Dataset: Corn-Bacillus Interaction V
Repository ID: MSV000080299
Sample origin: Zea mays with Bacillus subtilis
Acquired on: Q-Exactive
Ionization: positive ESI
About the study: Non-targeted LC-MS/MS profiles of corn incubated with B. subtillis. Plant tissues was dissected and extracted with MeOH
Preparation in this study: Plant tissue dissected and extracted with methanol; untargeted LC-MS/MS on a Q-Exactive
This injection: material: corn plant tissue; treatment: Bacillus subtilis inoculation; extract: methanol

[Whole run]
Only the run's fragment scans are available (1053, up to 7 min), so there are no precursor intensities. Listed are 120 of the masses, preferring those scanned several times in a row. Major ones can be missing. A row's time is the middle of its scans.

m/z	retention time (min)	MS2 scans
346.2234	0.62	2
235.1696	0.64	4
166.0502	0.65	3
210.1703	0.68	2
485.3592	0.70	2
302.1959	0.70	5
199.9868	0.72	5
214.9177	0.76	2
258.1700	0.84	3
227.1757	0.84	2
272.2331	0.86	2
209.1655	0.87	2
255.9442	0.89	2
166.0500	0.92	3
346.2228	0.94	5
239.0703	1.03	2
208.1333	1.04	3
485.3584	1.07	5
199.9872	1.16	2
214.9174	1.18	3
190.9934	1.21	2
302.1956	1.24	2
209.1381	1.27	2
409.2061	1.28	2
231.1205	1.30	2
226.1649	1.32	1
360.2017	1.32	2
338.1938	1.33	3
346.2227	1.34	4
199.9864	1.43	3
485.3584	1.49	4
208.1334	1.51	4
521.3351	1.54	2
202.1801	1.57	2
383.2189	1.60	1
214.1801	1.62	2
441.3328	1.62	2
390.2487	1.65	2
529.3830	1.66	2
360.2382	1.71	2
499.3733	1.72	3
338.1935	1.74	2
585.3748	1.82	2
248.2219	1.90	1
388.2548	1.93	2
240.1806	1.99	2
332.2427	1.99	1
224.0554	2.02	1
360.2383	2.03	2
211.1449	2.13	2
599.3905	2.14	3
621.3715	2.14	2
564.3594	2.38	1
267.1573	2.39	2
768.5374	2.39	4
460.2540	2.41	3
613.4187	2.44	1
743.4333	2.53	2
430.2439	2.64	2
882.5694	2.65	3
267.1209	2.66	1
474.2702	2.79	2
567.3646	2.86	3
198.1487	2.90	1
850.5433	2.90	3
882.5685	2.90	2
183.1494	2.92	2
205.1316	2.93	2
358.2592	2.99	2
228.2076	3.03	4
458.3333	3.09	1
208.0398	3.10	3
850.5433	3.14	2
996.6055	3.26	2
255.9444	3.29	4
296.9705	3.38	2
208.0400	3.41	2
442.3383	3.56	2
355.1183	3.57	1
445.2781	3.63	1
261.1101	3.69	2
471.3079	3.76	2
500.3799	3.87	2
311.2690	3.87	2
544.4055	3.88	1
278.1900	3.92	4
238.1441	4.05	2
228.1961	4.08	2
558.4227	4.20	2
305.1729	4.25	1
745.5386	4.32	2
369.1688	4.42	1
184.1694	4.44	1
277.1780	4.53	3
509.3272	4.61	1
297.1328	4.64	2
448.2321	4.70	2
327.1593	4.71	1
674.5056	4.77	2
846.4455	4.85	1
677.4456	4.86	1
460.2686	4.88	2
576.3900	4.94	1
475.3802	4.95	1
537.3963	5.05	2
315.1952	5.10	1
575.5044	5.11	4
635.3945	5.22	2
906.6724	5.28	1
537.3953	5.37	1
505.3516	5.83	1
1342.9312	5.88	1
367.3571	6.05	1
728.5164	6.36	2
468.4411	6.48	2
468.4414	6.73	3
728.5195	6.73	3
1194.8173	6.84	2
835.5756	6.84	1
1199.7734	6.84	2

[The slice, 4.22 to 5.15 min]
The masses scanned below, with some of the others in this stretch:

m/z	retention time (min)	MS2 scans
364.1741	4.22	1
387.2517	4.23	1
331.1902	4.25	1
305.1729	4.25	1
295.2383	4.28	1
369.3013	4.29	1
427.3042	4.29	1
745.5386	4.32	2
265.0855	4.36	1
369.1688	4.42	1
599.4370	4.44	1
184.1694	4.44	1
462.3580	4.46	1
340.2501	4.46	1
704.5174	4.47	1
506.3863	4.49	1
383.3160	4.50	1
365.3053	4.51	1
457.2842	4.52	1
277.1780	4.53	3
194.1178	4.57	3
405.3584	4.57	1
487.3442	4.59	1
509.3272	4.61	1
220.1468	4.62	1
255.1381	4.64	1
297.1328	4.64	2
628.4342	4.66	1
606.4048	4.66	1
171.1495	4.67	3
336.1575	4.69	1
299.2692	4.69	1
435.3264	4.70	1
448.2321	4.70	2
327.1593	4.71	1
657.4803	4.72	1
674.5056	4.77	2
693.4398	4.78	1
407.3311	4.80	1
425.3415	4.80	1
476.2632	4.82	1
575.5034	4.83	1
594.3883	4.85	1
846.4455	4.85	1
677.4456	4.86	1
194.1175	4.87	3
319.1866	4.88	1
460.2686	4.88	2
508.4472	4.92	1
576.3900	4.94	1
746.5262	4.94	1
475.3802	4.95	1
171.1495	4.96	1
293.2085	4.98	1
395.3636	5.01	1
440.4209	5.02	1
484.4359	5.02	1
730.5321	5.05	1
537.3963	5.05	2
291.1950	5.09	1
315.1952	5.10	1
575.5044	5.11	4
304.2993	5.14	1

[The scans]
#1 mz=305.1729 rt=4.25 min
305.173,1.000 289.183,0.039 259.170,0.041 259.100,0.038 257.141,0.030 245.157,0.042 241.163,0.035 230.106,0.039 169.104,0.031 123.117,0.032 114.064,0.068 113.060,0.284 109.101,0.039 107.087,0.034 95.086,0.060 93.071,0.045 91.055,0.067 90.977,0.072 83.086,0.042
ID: The ion is C16H26NaO4+. Another ion of the same compound would help confirm this. Estimated probability 0.92.
Peaks:
  305.173 precursor
  113.060 C6H9O2+ loss of C10H17NaO2
  109.101 C8H13+ loss of C8H13NaO4
  95.086 C7H11+
  93.071 C7H9+
  91.055 C7H7+
  83.086 C6H11+

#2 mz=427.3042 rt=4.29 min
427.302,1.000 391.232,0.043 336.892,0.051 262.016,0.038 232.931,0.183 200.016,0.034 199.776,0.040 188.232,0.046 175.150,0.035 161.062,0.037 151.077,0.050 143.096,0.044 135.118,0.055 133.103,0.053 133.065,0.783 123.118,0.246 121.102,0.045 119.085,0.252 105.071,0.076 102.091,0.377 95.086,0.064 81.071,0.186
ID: C22H44NaO6+; most likely C22H44O6 as [M+Na]+. No structure assigned. Estimated probability 0.92. Likely class: Fatty Acyls. Another ion of the same compound would help confirm this.
Peaks:
  427.302 precursor
  133.065 C9H9O+
  121.102 C9H13+
  119.085 C9H11+
  105.071 C8H9+
  95.086 C7H11+
  81.071 C6H9+

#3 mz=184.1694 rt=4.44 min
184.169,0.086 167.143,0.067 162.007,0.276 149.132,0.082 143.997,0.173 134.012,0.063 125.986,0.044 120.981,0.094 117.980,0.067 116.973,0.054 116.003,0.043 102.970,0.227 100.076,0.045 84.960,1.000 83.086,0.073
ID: Tentative composition C11H22NO+. This spectrum alone may not be enough to confirm it. Much of the strong signal is not assigned to this ion.

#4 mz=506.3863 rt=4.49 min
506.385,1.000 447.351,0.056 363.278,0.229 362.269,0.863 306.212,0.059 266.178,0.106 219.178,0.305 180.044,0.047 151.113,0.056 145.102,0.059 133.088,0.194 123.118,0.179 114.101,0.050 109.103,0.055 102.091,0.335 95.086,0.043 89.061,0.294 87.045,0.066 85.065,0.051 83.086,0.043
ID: By mass alone: 102.091 C5H12NO+, 87.045 C4H7O2+, 85.065 C5H9O+.

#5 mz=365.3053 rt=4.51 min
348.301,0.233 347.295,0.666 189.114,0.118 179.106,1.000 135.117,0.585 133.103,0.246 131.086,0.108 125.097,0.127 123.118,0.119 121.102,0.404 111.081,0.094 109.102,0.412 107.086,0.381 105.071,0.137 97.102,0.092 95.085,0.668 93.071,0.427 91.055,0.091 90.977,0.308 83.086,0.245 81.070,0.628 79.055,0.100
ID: The ion is C23H41O3+. Another ion of the same compound would help confirm this. Estimated probability 0.97.
Peaks:
  348.301 C23H40O2+•
  347.295 C23H39O2+ loss of H2O
  179.106 C11H15O2+ loss of C12H26O
  135.117 C10H15+
  131.086 C10H11+
  125.097 C8H13O+
  111.081 C7H11O+
  107.086 C8H11+
  105.071 C8H9+
  97.102 C7H13+
  95.085 C7H11+
  93.071 C7H9+
  91.055 C7H7+
  83.086 C6H11+
  81.070 C6H9+
  79.055 C6H7+

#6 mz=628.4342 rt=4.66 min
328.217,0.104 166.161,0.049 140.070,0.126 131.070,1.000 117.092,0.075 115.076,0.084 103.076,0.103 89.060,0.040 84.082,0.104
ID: Tentative composition C34H63NO7P+. Estimated probability 0.81.
Peaks:
  140.070 C7H10NO2+
  131.070 C6H11O3+
  117.092 C6H13O2+
  115.076 C6H11O2+
  84.082 C5H10N+

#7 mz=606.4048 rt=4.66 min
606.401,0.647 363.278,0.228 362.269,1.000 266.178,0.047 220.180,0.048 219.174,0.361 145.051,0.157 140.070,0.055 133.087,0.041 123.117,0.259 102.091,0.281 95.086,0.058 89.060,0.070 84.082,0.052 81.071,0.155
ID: By mass alone: 102.091 C5H12NO+, 89.060 C4H9O2+.

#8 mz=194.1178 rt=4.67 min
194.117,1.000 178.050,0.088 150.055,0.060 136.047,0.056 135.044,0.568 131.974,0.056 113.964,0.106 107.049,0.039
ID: C11H16NO2+; most likely C11H15NO2 as [M+H]+. No structure assigned. Estimated probability 0.74.
Peaks:
  194.117 precursor
  150.055 C8H8NO2+ loss of C3H8
  135.044 C8H7O2+ loss of C3H9N
  107.049 C7H7O+ loss of C4H9NO

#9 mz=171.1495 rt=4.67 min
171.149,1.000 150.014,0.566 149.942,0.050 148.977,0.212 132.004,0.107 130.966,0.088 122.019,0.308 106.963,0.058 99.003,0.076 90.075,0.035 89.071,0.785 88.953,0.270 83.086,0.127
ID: Tentative composition C9H19N2O+. This spectrum alone may not be enough to confirm it.

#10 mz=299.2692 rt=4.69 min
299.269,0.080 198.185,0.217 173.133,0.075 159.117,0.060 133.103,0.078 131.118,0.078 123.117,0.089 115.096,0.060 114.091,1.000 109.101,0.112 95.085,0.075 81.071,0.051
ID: C17H35N2O2+; most likely C17H34N2O2 as [M+H]+. No structure assigned. Estimated probability 0.84.
Structure candidates for C17H34N2O2 [M+H]+, most likely first:
  0.11 CCCCCCCCCCC(=O)NCCCCNC(C)=O (in silico)
  0.89 none of these
Peaks:
  299.269 precursor
  198.185 C12H24NO+ loss of C5H11NO
  159.117 C12H15+
  131.118 C6H15N2O+ loss of C11H20O
  114.091 C6H12NO+ loss of C11H23NO
  109.101 C8H13+ loss of C9H22N2O2
  95.085 C7H11+
  81.071 C6H9+

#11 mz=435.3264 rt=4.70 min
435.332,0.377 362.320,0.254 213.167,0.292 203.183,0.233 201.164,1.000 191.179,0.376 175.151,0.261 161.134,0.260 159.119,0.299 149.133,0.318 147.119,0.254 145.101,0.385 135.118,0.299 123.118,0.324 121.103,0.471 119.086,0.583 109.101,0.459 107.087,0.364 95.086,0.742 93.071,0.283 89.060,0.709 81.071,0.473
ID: The ion is C30H43O2+. Estimated probability 0.94.
Peaks:
  201.164 C15H21+
  191.179 C14H23+
  149.133 C11H17+
  145.101 C11H13+
  119.086 C9H11+
  109.101 C8H13+
  95.086 C7H11+
  93.071 C7H9+
  81.071 C6H9+

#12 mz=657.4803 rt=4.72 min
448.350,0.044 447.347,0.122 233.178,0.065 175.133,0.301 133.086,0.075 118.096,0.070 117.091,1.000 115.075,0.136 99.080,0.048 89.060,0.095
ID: Likely PPG (11), CC(O)COC(C)COC(C)COC(C)COC(C)COC(C)COC(C)COC(C)COC(C)COC(C)COC(C)CO (C33H68O12, [M+H]+). Estimated probability 0.82.
Structure candidates for C33H68O12 [M+H]+, most likely first:
  0.82 PPG (11), CC(O)COC(C)COC(C)COC(C)COC(C)COC(C)COC(C)COC(C)COC(C)COC(C)COC(C)CO
  0.18 none of these
Peaks:
  175.133 C9H19O3+
  133.086 C6H13O3+
  117.091 C6H13O2+
  115.075 C6H11O2+
  99.080 C6H11O+
  89.060 C4H9O2+ (*COC(C)CO)

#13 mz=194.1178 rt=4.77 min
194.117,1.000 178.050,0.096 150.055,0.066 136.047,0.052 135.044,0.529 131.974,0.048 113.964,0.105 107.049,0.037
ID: C11H16NO2+; most likely C11H15NO2 as [M+H]+. No structure assigned. Estimated probability 0.74.
Peaks:
  194.117 precursor
  150.055 C8H8NO2+ loss of C3H8
  135.044 C8H7O2+ loss of C3H9N
  107.049 C7H7O+ loss of C4H9NO

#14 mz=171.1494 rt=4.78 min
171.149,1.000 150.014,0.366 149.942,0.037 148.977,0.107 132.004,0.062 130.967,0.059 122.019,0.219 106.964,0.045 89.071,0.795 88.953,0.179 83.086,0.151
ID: C9H19N2O+; most likely C9H18N2O as [M+H]+. No structure assigned. This scan alone may not settle the call. Estimated probability 0.78.
Peaks:
  171.149 precursor
  89.071 C3H9N2O+ loss of C6H10
  83.086 C6H11+ loss of C3H8N2O

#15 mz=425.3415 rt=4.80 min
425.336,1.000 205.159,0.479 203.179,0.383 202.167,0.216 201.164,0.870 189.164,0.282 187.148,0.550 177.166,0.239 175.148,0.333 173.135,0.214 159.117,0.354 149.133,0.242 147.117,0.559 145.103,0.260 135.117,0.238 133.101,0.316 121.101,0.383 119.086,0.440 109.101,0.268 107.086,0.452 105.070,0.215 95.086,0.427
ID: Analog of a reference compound (CC(=CCCC(C)C1CCC2(C)C3=CCC4C(C)(C)C(=O)CCC4(C)C3CCC12C)C(=O)O); mass difference -30.0106, -CH2O. Likely C29H44O2, observed as [M+H]+. The scaffold is a hypothesis.
Peaks:
  205.159 C14H21O+
  203.179 C15H23+
  201.164 C15H21+
  189.164 C14H21+
  187.148 C14H19+
  175.148 C13H19+
  159.117 C12H15+
  149.133 C11H17+
  147.117 C11H15+
  135.117 C10H15+
  133.101 C10H13+
  121.101 C9H13+
  119.086 C9H11+
  109.101 C8H13+
  107.086 C8H11+
  105.070 C8H9+
  95.086 C7H11+

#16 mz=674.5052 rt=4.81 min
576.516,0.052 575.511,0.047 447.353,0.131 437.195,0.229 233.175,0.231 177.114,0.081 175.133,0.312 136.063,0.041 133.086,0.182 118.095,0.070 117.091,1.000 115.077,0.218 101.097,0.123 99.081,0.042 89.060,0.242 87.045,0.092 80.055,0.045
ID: Appears at about the same time as scan 12, and the two masses fit one molecule, C33H68O12, as [M+H]+ there and [M+NH4]+ here. Tentatively PPG (11), CC(O)COC(C)COC(C)COC(C)COC(C)COC(C)COC(C)COC(C)COC(C)COC(C)COC(C)CO (C33H68O12, [M+NH4]+). This scan alone may not settle the call. Estimated probability 0.66.
Structure candidates for C33H68O12 [M+NH4]+, most likely first:
  0.66 PPG (11), CC(O)COC(C)COC(C)COC(C)COC(C)COC(C)COC(C)COC(C)COC(C)COC(C)COC(C)CO
  0.34 none of these
Peaks:
  233.175 C12H25O4+
  175.133 C9H19O3+
  133.086 C6H13O3+
  117.091 C6H13O2+
  99.081 C6H11O+
  89.060 C4H9O2+
  87.045 C4H7O2+

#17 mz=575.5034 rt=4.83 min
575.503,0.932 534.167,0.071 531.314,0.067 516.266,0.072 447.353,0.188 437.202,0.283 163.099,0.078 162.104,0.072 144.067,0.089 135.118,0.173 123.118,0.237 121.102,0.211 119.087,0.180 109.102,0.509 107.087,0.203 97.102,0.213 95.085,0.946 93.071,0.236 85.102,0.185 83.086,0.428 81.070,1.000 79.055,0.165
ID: Tentative composition C37H67O4+. This spectrum alone may not be enough to confirm it. Estimated probability 0.66.
Peaks:
  575.503 precursor
  95.085 C7H11+
  85.102 C6H13+
  83.086 C6H11+
  81.070 C6H9+
  79.055 C6H7+

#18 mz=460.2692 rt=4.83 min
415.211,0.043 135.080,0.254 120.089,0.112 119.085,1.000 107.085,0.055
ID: C26H38NO6+; most likely C26H34O6 as [M+NH4]+. No structure assigned. This scan alone may not settle the call. Estimated probability 0.70.
Peaks:
  415.211 C24H31O6+ loss of C2H7N
  135.080 C9H11O+
  119.085 C9H11+
  107.085 C8H11+

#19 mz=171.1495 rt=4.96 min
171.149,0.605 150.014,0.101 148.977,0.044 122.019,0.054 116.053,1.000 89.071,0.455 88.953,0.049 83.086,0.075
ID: Tentative composition C9H19N2O+. This scan alone may not settle the call. Much of the strong signal is not assigned to this ion.

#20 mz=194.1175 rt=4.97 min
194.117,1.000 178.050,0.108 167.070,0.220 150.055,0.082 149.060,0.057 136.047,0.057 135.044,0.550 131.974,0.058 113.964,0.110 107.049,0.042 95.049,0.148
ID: C11H16NO2+; most likely C11H15NO2 as [M+H]+. No structure assigned. Estimated probability 0.74.
Peaks:
  194.117 precursor
  150.055 C8H8NO2+ loss of C3H8
  149.060 C9H9O2+ loss of C2H7N
  135.044 C8H7O2+ loss of C3H9N
  107.049 C7H7O+ loss of C4H9NO
  95.049 C6H7O+ loss of C5H9NO

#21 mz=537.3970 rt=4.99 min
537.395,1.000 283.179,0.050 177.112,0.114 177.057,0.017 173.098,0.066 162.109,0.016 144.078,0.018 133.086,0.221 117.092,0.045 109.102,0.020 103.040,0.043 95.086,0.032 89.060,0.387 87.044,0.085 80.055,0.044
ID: Tentative composition C35H53O4+. This scan alone may not settle the call. Estimated probability 0.62.
Peaks:
  537.395 precursor
  109.102 C8H13+
  103.040 C4H7O3+
  95.086 C7H11+
  87.044 C4H7O2+

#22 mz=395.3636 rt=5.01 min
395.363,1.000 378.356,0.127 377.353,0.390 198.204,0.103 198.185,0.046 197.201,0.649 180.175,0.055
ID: Tentative composition C24H47N2O2+. Estimated probability 0.78.
Peaks:
  395.363 precursor
  377.353 C24H45N2O+ loss of H2O
  198.185 C12H24NO+ loss of C12H23NO
  197.201 C12H25N2+ loss of C12H22O2
  180.175 C12H22N+

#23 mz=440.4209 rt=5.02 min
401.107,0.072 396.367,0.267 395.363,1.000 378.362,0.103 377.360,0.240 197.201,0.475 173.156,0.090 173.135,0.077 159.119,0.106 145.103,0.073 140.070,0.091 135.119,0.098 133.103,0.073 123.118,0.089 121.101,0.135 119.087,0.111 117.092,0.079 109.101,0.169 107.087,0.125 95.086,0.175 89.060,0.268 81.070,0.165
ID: Precursor loses C2H7N to 395.363. By mass alone: 121.101 C9H13+, 109.101 C8H13+, 95.086 C7H11+, 89.060 C4H9O2+, 81.070 C6H9+. Ranked ion formulas (unconfirmed): C26H54N3O2+, score 0.26.

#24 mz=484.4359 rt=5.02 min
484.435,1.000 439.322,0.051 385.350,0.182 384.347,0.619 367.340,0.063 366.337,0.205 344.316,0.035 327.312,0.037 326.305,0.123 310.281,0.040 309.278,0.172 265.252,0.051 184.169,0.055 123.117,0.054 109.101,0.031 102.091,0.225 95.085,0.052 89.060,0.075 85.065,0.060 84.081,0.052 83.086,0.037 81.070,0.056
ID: The ion is C29H58NO4+. Estimated probability 0.96. Likely class: Fatty Acyls.
Peaks:
  484.435 precursor
  384.347 C23H46NO3+ loss of C6H12O
  366.337 C23H44NO2+ loss of C6H14O2
  344.316 C20H42NO3+ loss of C9H16O
  326.305 C20H40NO2+ loss of C9H18O2
  309.278 C20H37O2+ loss of C9H21NO2
  265.252 C18H33O+
  184.169 C11H22NO+
  109.101 C8H13+
  102.091 C5H12NO+
  95.085 C7H11+
  85.065 C5H9O+
  84.081 C5H10N+
  83.086 C6H11+
  81.070 C6H9+

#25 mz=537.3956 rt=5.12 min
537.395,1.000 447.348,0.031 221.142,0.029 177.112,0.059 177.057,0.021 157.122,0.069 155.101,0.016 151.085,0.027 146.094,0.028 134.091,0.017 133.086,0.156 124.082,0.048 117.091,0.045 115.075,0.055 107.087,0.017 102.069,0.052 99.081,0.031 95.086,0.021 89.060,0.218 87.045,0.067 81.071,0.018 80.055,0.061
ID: Tentative composition C35H53O4+. This scan alone may not settle the call. Estimated probability 0.68.
Peaks:
  537.395 precursor
  447.348 C28H47O4+ loss of C7H6
  157.122 C9H17O2+
  117.091 C6H13O2+
  115.075 C6H11O2+
  99.081 C6H11O+
  95.086 C7H11+
  87.045 C4H7O2+

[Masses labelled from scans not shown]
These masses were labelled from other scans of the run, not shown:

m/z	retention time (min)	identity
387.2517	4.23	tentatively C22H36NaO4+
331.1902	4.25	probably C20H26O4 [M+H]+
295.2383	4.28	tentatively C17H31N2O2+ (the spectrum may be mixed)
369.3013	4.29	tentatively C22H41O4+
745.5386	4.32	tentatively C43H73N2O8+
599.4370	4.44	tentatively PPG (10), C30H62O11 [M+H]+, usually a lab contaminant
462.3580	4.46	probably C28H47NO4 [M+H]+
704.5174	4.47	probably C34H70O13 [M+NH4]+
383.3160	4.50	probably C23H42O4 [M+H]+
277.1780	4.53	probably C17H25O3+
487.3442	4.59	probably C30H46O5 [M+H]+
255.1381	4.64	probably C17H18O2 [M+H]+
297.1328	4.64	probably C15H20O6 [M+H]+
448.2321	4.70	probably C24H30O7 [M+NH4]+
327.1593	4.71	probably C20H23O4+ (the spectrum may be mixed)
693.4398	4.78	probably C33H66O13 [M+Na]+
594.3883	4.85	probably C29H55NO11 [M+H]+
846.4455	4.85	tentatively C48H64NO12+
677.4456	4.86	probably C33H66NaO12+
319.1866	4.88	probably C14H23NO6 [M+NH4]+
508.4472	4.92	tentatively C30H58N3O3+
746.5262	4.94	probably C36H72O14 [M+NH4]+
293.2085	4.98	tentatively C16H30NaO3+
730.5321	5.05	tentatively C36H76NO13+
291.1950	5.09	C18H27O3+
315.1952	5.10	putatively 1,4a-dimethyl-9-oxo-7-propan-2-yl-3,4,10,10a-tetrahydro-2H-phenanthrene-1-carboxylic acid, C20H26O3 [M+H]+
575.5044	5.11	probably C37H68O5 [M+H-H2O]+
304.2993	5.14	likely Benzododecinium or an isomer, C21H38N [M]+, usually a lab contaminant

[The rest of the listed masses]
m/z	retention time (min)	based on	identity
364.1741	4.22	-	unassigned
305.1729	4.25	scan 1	probably C16H26NaO4+
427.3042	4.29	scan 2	probably C22H44O6 [M+Na]+
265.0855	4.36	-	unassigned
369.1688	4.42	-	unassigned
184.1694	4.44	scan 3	tentatively C11H22NO+ (the spectrum may be mixed)
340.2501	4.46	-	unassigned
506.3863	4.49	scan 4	unassigned
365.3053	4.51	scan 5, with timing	probably [M+H-H2O]+ of the molecule that gives 383.3160 (C23H42O4)
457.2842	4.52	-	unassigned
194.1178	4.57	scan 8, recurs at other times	probably C11H15NO2 [M+H]+ (perhaps background, or a peak's tail)
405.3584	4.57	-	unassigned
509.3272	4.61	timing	probably [M+Na]+ of the molecule that gives 487.3442 (C30H46O5)
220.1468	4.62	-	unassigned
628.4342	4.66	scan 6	tentatively C34H63NO7P+
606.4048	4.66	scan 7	unassigned
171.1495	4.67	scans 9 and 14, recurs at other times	probably C9H18N2O [M+H]+ (perhaps background, or a peak's tail)
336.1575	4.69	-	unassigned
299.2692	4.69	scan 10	probably C17H34N2O2 [M+H]+
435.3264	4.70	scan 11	C30H43O2+
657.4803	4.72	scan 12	likely PPG (11), C33H68O12 [M+H]+, usually a lab contaminant
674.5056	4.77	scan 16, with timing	probably [M+NH4]+ of the molecule that gives 657.4803 (likely PPG (11)), usually a lab contaminant
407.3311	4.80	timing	probably [M+H-H2O]+ of the molecule that gives 425.3415 (C29H44O2)
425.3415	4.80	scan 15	probably C29H44O2 [M+H]+
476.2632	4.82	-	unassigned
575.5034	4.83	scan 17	tentatively C37H67O4+
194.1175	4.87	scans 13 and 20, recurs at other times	probably C11H15NO2 [M+H]+ (perhaps background, or a peak's tail)
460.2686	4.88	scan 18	probably C26H34O6 [M+NH4]+
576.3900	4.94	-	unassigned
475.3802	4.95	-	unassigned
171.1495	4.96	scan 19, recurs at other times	tentatively C9H19N2O+ (the spectrum may be mixed) (perhaps background, or a peak's tail)
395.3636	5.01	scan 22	tentatively C24H47N2O2+
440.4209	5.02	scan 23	unassigned
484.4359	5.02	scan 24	C29H58NO4+
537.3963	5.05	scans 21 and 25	tentatively C35H53O4+

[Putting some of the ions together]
- At 4.50 min, 2 masses probably come from one molecule, C23H42O4: 383.3160 [M+H]+ and 365.3053 [M+H-H2O]+.
- At 4.59 min, 2 masses probably come from one molecule, C30H46O5: 487.3442 [M+H]+ and 509.3272 [M+Na]+.
- At 4.72 min, 2 masses probably come from one molecule, likely PPG (11) (C33H68O12), usually a lab contaminant: 657.4803 [M+H]+ and 674.5056 [M+NH4]+.
- At 4.80 min, 2 masses probably come from one molecule, C29H44O2: 425.3415 [M+H]+ and 407.3311 [M+H-H2O]+.